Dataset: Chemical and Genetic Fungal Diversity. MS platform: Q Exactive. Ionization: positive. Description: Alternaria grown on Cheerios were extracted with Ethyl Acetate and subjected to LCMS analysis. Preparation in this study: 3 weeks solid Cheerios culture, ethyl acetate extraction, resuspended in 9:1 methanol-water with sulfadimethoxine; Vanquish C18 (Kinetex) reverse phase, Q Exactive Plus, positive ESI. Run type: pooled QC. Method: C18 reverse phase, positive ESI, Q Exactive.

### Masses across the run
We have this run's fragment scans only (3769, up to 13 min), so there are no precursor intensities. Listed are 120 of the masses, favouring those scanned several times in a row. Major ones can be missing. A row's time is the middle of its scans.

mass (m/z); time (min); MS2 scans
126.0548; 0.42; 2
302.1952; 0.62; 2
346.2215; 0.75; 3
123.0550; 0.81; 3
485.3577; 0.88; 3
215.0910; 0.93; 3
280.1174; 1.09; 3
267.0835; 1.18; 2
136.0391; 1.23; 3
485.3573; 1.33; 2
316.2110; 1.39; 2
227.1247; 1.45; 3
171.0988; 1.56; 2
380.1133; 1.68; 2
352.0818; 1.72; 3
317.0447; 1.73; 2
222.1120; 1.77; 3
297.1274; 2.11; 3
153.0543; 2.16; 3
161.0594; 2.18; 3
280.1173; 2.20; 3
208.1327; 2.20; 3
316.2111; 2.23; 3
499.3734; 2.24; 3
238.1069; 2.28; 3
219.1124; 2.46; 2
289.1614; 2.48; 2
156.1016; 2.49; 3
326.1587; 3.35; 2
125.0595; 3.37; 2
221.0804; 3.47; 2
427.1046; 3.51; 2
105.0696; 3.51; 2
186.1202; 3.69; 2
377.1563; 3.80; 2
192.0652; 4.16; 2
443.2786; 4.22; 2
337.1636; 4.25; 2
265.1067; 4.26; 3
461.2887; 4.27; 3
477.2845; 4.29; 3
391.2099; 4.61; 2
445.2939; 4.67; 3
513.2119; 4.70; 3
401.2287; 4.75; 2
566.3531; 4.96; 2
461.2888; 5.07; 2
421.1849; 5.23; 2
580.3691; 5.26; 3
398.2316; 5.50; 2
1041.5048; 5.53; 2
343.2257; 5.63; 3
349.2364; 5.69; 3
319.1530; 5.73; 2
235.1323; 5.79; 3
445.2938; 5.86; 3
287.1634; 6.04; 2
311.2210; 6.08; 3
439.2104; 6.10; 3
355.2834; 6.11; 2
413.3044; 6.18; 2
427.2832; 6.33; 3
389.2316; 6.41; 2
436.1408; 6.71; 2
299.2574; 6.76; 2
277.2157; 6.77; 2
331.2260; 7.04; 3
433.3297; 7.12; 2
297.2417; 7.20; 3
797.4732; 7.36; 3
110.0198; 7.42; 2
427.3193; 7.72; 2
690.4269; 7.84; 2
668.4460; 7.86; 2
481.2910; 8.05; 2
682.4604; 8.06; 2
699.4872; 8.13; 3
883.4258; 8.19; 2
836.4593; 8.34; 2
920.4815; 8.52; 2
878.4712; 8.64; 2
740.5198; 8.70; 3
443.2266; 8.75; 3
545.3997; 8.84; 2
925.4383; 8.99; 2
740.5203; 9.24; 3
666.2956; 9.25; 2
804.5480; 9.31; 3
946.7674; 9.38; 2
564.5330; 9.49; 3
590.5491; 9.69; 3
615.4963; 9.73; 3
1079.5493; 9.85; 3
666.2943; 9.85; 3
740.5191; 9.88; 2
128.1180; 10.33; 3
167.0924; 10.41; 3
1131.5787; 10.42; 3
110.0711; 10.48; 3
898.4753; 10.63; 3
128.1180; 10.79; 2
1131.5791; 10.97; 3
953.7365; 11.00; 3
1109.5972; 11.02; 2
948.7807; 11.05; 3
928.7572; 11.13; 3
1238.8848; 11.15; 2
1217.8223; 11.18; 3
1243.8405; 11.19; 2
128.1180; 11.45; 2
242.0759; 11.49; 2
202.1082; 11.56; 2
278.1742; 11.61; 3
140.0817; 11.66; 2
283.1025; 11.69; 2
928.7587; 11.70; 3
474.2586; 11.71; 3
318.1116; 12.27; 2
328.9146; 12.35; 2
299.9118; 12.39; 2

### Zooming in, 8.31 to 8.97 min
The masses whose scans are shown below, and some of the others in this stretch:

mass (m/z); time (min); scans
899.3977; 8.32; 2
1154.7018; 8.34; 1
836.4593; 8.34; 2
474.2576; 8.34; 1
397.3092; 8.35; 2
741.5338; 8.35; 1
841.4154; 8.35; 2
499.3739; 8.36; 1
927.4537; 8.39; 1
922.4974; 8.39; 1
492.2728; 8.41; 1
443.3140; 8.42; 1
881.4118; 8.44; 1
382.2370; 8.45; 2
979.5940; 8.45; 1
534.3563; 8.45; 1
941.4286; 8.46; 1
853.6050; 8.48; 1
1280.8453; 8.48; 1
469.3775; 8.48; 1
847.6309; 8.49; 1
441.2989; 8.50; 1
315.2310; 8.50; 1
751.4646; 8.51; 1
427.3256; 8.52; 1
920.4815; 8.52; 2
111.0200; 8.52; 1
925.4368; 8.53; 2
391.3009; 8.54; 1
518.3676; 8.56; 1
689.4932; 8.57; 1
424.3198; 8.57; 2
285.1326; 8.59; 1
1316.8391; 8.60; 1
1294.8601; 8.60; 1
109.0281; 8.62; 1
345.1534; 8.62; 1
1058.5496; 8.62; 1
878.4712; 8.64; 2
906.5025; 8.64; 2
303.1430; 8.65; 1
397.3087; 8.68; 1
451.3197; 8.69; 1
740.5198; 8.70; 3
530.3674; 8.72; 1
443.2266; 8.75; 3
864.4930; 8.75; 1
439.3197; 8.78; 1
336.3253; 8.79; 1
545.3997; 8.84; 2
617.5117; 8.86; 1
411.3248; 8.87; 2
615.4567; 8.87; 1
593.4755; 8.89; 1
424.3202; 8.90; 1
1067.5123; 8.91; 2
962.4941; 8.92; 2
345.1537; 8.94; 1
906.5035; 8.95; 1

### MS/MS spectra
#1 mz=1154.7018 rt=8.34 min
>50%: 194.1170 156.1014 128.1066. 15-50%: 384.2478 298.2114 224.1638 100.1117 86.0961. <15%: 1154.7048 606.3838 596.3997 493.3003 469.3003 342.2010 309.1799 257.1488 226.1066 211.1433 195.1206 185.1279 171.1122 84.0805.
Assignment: Tentatively Clavariopsin G, CCC(C)C1C(=O)N(C)C(CC(C)C)C(=O)NCC(=O)N(C)C(C(C)C)C(=O)NC(Cc2ccc(OC)cc2)C(=O)OC(C(C)C)C(=O)N2CCCCC2C(=O)N(C)C(C(C)C)C(=O)NC(C(C)C)C(=O)N(C)C(CC(=O)O)C(=O)N1C or a related isomer (C59H95N9O14, [M+H]+). Estimated probability 0.52. Likely class: Peptidomimetics.
Fragment ions: 84.0805: C5H10N+ | 86.0961: C5H12N+ | 100.1117: C6H14N+ | 128.1066: C7H14NO+ | 156.1014: C8H14NO2+ | 171.1122: C8H15N2O2+ | 185.1279: C9H17N2O2+ | 194.1170: C11H16NO2+ | 211.1433: C11H19N2O2+ | 224.1638: C13H22NO2+ | 226.1066: C11H16NO4+ | 257.1488: C12H21N2O4+ | 298.2114: C15H28N3O3+ | 309.1799: C16H25N2O4+ | 342.2010: C16H28N3O5+ | 384.2478: C19H34N3O5+ | 1154.7048: precursor

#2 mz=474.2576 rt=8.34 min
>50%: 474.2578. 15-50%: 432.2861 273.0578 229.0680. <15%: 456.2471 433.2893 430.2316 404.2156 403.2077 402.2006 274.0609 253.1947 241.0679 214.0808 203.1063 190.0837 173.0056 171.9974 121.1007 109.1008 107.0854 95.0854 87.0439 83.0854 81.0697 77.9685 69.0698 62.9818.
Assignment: Precursor loses H2O to 456.2471. Low-mass fragments fit 121.1007 C9H13+, 109.1008 C8H13+, 107.0854 C8H11+, 95.0854 C7H11+, 87.0439 C4H7O2+, 83.0854 C6H11+, 81.0697 C6H9+, 69.0698 C5H9+.

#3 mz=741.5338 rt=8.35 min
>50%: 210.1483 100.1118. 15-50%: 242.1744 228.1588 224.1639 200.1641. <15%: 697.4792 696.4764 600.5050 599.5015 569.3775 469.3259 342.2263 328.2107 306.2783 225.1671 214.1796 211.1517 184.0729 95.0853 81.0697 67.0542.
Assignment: C39H73N4O9+; most likely C39H69N3O9 as [M+NH4]+. No structure assigned. Estimated probability 0.81.
Fragment ions: 67.0542: C5H7+ | 81.0697: C6H9+ | 95.0853: C7H11+ | 100.1118: C6H14N+ | 200.1641: C11H22NO2+ | 210.1483: C12H20NO2+ | 214.1796: C12H24NO2+ | 224.1639: C13H22NO2+ | 228.1588: C12H22NO3+ | 242.1744: C13H24NO3+ | 306.2783: C20H36NO+ | 328.2107: C17H30NO5+ | 342.2263: C18H32NO5+ | 469.3259: C25H45N2O6+ | 569.3775: C30H53N2O8+ | 599.5015: C37H65N3O3+• | 696.4764: C37H66N3O9+ (C2H7N lost)

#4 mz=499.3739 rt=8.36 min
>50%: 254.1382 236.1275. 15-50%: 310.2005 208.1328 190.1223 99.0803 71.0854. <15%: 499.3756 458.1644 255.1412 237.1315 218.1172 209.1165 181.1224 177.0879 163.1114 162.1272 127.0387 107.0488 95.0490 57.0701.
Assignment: Ion formula probably C27H51N2O6+. Estimated probability 0.61.
Fragment ions: 57.0701: C4H9+ | 71.0854: C5H11+ | 95.0490: C6H7O+ | 99.0803: C6H11O+ | 107.0488: C7H7O+ | 127.0387: C6H7O3+ | 162.1272: C11H16N+ | 163.1114: C11H15O+ | 181.1224: C11H17O2+ | 190.1223: C12H16NO+ | 208.1328: C12H18NO2+ | 209.1165: C12H17O3+ | 218.1172: C13H16NO2+ | 236.1275: C13H18NO3+ | 254.1382: C13H20NO4+ | 310.2005: C17H28NO4+ | 499.3756: precursor

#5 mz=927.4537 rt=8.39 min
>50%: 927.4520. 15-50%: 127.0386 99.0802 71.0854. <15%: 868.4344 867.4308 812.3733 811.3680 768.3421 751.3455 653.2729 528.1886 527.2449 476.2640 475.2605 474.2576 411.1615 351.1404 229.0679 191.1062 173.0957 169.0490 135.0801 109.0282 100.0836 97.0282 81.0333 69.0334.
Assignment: Precursor loses C2H4O2 to 867.4308. Low-mass fragments fit 135.0801 C9H11O+, 127.0386 C6H7O3+, 109.0282 C6H5O2+, 99.0802 C6H11O+, 97.0282 C5H5O2+, 81.0333 C5H5O+, 71.0854 C5H11+, 69.0334 C4H5O+.

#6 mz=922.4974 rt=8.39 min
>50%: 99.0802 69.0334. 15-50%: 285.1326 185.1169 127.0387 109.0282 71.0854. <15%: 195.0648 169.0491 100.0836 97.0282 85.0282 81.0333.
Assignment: Ion formula probably C44H76NO19+. Estimated probability 0.56.
Fragment ions: 69.0334: C4H5O+ | 71.0854: C5H11+ | 81.0333: C5H5O+ | 85.0282: C4H5O2+ | 97.0282: C5H5O2+ | 99.0802: C6H11O+ | 109.0282: C6H5O2+ | 127.0387: C6H7O3+ | 169.0491: C8H9O4+ | 185.1169: C10H17O3+ | 195.0648: C10H11O4+ | 285.1326: C14H21O6+

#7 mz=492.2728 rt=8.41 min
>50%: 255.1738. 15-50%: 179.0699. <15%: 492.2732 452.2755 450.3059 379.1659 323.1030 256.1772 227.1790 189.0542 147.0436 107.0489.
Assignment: Ion formula probably C30H38NO5+. Estimated probability 0.59.
Fragment ions: 107.0489: C7H7O+ | 147.0436: C9H7O2+ | 179.0699: C10H11O3+ | 189.0542: C11H9O3+ | 227.1790: C17H23+ | 255.1738: C18H23O+ | 492.2732: precursor

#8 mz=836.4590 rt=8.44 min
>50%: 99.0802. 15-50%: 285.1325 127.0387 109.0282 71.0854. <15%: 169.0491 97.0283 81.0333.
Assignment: Low-mass fragments fit 127.0387 C6H7O3+, 109.0282 C6H5O2+, 99.0802 C6H11O+, 97.0283 C5H5O2+, 71.0854 C5H11+.

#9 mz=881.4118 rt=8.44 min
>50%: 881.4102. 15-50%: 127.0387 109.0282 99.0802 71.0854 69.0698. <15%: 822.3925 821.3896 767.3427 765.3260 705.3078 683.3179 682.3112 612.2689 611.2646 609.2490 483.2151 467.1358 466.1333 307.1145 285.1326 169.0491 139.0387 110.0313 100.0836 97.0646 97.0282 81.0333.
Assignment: Precursor loses C2H4O2 to 821.3896. Low-mass fragments fit 139.0387 C7H7O3+, 127.0387 C6H7O3+, 109.0282 C6H5O2+, 99.0802 C6H11O+, 97.0646 C6H9O+, 97.0282 C5H5O2+, 81.0333 C5H5O+, 71.0854 C5H11+, 69.0698 C5H9+.

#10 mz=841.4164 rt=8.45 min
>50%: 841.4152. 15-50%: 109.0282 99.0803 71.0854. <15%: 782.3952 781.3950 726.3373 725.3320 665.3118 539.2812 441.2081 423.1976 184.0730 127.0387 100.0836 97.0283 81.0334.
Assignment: Ion formula probably C40H66NaO17+. Estimated probability 0.64.
Fragment ions: 71.0854: C5H11+ | 81.0334: C5H5O+ | 97.0283: C5H5O2+ | 99.0803: C6H11O+ | 109.0282: C6H5O2+ | 127.0387: C6H7O3+ | 423.1976: C20H32NaO8+ | 441.2081: C20H34NaO9+ | 539.2812: C26H44NaO10+ | 665.3118: C32H50NaO13+ | 725.3320: C34H54NaO15+ | 781.3950: C38H62NaO15+ (C2H4O2 lost) | 841.4152: precursor

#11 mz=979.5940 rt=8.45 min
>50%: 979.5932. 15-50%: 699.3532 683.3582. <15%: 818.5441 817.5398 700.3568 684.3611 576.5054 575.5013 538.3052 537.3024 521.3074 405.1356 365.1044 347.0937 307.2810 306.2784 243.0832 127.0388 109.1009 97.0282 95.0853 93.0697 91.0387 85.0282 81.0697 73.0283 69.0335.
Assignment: Precursor loses C6H10O5 to 817.5398. Low-mass fragments fit 127.0388 C6H7O3+, 109.1009 C8H13+, 97.0282 C5H5O2+, 95.0853 C7H11+, 93.0697 C7H9+, 91.0387 C3H7O3+, 85.0282 C4H5O2+, 81.0697 C6H9+, 73.0283 C3H5O2+, 69.0335 C4H5O+.

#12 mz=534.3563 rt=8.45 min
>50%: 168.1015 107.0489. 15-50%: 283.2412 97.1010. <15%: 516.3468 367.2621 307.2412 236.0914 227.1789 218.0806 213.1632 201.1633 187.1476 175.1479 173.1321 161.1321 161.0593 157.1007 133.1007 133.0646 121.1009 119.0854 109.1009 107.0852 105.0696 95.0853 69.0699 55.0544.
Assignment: Candidate ion formulas, none certain: C34H48NO4+ 0.73; C27H53NO7P+ 0.26. If C34H48NO4+: fragments: 516.3468 C34H46NO3+, 367.2621 C25H35O2+, 307.2412 C23H31+, 283.2412 C21H31+, 236.0914 C12H14NO4+, 227.1789 C17H23+, 218.0806 C12H12NO3+, 213.1632 C16H21+, 201.1633 C15H21+, 187.1476 C14H19+, 175.1479 C13H19+, 173.1321 C13H17+, 168.1015 C9H14NO2+, 161.1321 C12H17+, 161.0593 C10H9O2+, 157.1007 C12H13+, 133.1007 C10H13+, 133.0646 C9H9O+, 121.1009 C9H13+, 119.0854 C9H11+, 109.1009 C8H13+, 107.0852 C8H11+, 107.0489 C7H7O+, 105.0696 C8H9+, 97.1010 C7H13+, 95.0853 C7H11+, 69.0699 C5H9+, 55.0544 C4H7+.

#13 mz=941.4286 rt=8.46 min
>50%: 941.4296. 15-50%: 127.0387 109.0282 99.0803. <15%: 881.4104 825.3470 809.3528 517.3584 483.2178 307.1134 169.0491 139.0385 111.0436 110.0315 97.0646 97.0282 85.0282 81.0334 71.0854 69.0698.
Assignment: Precursor loses C2H4O2 to 881.4104. Low-mass fragments fit 139.0385 C7H7O3+, 127.0387 C6H7O3+, 109.0282 C6H5O2+, 99.0803 C6H11O+, 97.0646 C6H9O+, 97.0282 C5H5O2+, 85.0282 C4H5O2+, 81.0334 C5H5O+, 71.0854 C5H11+, 69.0698 C5H9+.

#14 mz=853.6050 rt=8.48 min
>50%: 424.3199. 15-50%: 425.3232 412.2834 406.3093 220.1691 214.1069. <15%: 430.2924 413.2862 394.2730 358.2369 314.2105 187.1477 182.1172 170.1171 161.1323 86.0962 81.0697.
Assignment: Low-mass fragments fit 170.1171 C9H16NO2+, 86.0962 C5H12N+, 81.0697 C6H9+.

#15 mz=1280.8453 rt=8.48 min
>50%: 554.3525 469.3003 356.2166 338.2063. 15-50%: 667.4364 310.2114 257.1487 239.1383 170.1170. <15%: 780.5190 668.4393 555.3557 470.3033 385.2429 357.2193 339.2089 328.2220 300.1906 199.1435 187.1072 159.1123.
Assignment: Low-mass fragments fit 170.1170 C9H16NO2+, 159.1123 C7H15N2O2+.

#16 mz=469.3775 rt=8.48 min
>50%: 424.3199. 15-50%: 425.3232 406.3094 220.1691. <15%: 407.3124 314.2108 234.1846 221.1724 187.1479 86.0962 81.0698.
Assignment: C30H49N2O2+; most likely C30H48N2O2 as [M+H]+. No structure assigned. Estimated probability 0.76.
Fragment ions: 81.0698: C6H9+ | 86.0962: C5H12N+ | 187.1479: C14H19+ | 220.1691: C14H22NO+ | 234.1846: C15H24NO+ | 314.2108: C20H28NO2+ | 406.3094: C28H40NO+ | 424.3199: C28H42NO2+ (C2H7N lost)

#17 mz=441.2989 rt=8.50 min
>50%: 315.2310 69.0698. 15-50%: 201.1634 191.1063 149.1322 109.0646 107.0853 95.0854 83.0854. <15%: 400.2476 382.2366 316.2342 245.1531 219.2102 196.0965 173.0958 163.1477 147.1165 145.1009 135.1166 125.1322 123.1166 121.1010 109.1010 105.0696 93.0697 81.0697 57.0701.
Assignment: C28H41O4+; most likely C28H40O4 as [M+H]+. No structure assigned. Estimated probability 0.86.
Fragment ions: 57.0701: C4H9+ | 69.0698: C5H9+ | 81.0697: C6H9+ | 83.0854: C6H11+ | 93.0697: C7H9+ | 95.0854: C7H11+ | 105.0696: C8H9+ | 107.0853: C8H11+ | 109.0646: C7H9O+ | 109.1010: C8H13+ | 121.1010: C9H13+ | 123.1166: C9H15+ | 125.1322: C9H17+ | 135.1166: C10H15+ | 145.1009: C11H13+ | 147.1165: C11H15+ | 149.1322: C11H17+ | 163.1477: C12H19+ | 173.0958: C12H13O+ | 191.1063: C12H15O2+ | 201.1634: C15H21+ | 219.2102: C16H27+ | 245.1531: C16H21O2+ | 315.2310: C21H31O2+
Chance of each structure for C28H40O4 [M+H]+: Jiangxienone, CC(C)C(C)C=CC(C)C1CCC2C(=CC(=O)OC3(C)CCC=CC3=O)C(=O)CCC21C (0.17) | none of these (0.83)

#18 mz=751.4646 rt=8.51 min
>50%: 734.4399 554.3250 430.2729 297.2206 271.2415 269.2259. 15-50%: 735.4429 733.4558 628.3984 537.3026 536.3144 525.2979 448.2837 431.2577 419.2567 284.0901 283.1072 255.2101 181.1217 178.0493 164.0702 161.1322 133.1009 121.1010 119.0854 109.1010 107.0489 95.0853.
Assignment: Ion formula probably C40H73KO8P+. This ion alone may not settle the call. Estimated probability 0.60.
Fragment ions: 95.0853: C7H11+ | 107.0489: C7H7O+ | 109.1010: C8H13+ | 119.0854: C9H11+ | 121.1010: C9H13+ | 133.1009: C10H13+ | 161.1322: C12H17+ | 181.1217: C11H17O2+ | 255.2101: C19H27+ | 269.2259: C20H29+ | 271.2415: C20H31+ | 297.2206: C21H29O+ | 419.2567: C23H40KO4+ | 525.2979: C28H46O7P+ | 628.3984: C36H62KO4P+• | 733.4558: C40H71KO7P+ (H2O lost)

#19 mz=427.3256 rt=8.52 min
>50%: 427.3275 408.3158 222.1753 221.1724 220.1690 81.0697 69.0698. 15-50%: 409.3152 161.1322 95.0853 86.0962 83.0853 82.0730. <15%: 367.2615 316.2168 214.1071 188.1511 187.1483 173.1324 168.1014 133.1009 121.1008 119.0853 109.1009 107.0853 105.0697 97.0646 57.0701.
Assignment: Precursor loses H2O to 409.3152. Low-mass fragments fit 173.1324 C13H17+, 161.1322 C12H17+, 133.1009 C10H13+, 121.1008 C9H13+, 119.0853 C9H11+, 109.1009 C8H13+, 107.0853 C8H11+, 105.0697 C8H9+, 97.0646 C6H9O+, 95.0853 C7H11+, 86.0962 C5H12N+, 83.0853 C6H11+, 81.0697 C6H9+, 69.0698 C5H9+, 57.0701 C4H9+.

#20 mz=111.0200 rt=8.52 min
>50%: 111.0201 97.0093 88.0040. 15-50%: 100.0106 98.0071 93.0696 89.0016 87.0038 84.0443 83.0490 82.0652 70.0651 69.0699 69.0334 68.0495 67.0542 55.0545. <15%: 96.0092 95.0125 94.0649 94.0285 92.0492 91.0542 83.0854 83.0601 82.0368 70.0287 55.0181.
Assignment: Low-mass fragments fit 55.0181 C3H3O+.

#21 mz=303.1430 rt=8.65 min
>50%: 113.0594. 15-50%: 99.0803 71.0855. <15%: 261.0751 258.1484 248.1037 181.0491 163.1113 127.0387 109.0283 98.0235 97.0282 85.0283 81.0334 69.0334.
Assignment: The ion is C14H23O7+. A better scan would help confirm this. Estimated probability 0.97.
Fragment ions: 69.0334: C4H5O+ | 71.0855: C5H11+ | 81.0334: C5H5O+ | 85.0283: C4H5O2+ | 97.0282: C5H5O2+ | 99.0803: C6H11O+ | 109.0283: C6H5O2+ | 113.0594: C6H9O2+ | 127.0387: C6H7O3+ | 163.1113: C11H15O+ | 248.1037: C14H16O4+•

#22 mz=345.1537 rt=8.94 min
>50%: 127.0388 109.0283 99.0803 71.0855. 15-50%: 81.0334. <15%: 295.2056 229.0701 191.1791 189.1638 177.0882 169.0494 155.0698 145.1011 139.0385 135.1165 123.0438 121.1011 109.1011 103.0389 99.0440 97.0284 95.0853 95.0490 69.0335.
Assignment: Ion formula probably C16H25O8+. Estimated probability 0.88.
Fragment ions: 69.0335: C4H5O+ | 71.0855: C5H11+ | 81.0334: C5H5O+ | 95.0490: C6H7O+ | 95.0853: C7H11+ | 97.0284: C5H5O2+ | 99.0440: C5H7O2+ | 99.0803: C6H11O+ | 103.0389: C4H7O3+ | 109.0283: C6H5O2+ | 109.1011: C8H13+ | 121.1011: C9H13+ | 123.0438: C7H7O2+ | 127.0388: C6H7O3+ | 135.1165: C10H15+ | 139.0385: C7H7O3+ | 145.1011: C11H13+ | 155.0698: C8H11O3+ | 169.0494: C8H9O4+ | 189.1638: C14H21+ | 229.0701: C10H13O6+

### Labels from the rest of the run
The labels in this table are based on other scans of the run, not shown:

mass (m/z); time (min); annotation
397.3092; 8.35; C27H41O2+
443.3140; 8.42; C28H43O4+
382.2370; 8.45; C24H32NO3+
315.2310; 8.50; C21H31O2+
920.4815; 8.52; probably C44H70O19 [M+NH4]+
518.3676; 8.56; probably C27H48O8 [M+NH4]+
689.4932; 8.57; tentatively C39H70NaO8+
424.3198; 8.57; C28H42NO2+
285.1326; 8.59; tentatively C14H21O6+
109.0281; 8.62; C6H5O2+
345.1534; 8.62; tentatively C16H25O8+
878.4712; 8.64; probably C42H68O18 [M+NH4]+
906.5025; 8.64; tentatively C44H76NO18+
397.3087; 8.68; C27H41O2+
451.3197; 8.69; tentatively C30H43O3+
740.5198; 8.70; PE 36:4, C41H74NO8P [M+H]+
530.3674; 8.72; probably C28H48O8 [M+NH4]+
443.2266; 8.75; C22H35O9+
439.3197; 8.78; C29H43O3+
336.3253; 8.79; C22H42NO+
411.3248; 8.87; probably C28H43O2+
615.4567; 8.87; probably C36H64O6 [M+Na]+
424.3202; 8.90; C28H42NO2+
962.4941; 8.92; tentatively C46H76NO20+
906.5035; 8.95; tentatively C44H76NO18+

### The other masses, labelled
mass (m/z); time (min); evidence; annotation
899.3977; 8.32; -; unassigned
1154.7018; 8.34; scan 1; tentatively Clavariopsin G or an isomer, C59H95N9O14 [M+H]+
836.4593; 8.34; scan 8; unassigned
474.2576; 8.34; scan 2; unassigned
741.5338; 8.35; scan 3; probably C39H69N3O9 [M+NH4]+
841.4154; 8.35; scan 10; tentatively C40H66NaO17+
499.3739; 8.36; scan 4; tentatively C27H51N2O6+
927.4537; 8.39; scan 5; unassigned
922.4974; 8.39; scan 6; tentatively C44H76NO19+
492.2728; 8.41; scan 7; tentatively C30H38NO5+
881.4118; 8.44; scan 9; unassigned
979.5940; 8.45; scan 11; unassigned
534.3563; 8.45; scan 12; unassigned
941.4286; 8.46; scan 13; unassigned
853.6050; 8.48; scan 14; unassigned
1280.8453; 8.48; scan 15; unassigned
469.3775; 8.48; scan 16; probably C30H48N2O2 [M+H]+
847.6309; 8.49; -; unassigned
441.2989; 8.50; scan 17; probably C28H40O4 [M+H]+
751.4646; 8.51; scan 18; tentatively C40H73KO8P+
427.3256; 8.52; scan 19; unassigned
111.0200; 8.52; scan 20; unassigned
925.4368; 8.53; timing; probably [M+Na]+ of the molecule that gives 920.4815 (C44H70O19)
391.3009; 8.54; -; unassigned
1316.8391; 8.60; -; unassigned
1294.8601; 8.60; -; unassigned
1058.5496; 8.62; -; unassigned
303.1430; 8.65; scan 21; probably C14H23O7+
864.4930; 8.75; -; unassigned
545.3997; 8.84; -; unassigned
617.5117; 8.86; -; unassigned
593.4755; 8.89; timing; probably [M+H]+ of the molecule that gives 615.4567 (C36H64O6)
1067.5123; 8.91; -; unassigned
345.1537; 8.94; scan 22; tentatively C16H25O8+

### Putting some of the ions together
- At 8.52 min, 2 masses probably come from one molecule, C44H70O19: 920.4815 [M+NH4]+ and 925.4368 [M+Na]+.
- At 8.87 min, 2 masses probably come from one molecule, C36H64O6: 615.4567 [M+Na]+ and 593.4755 [M+H]+.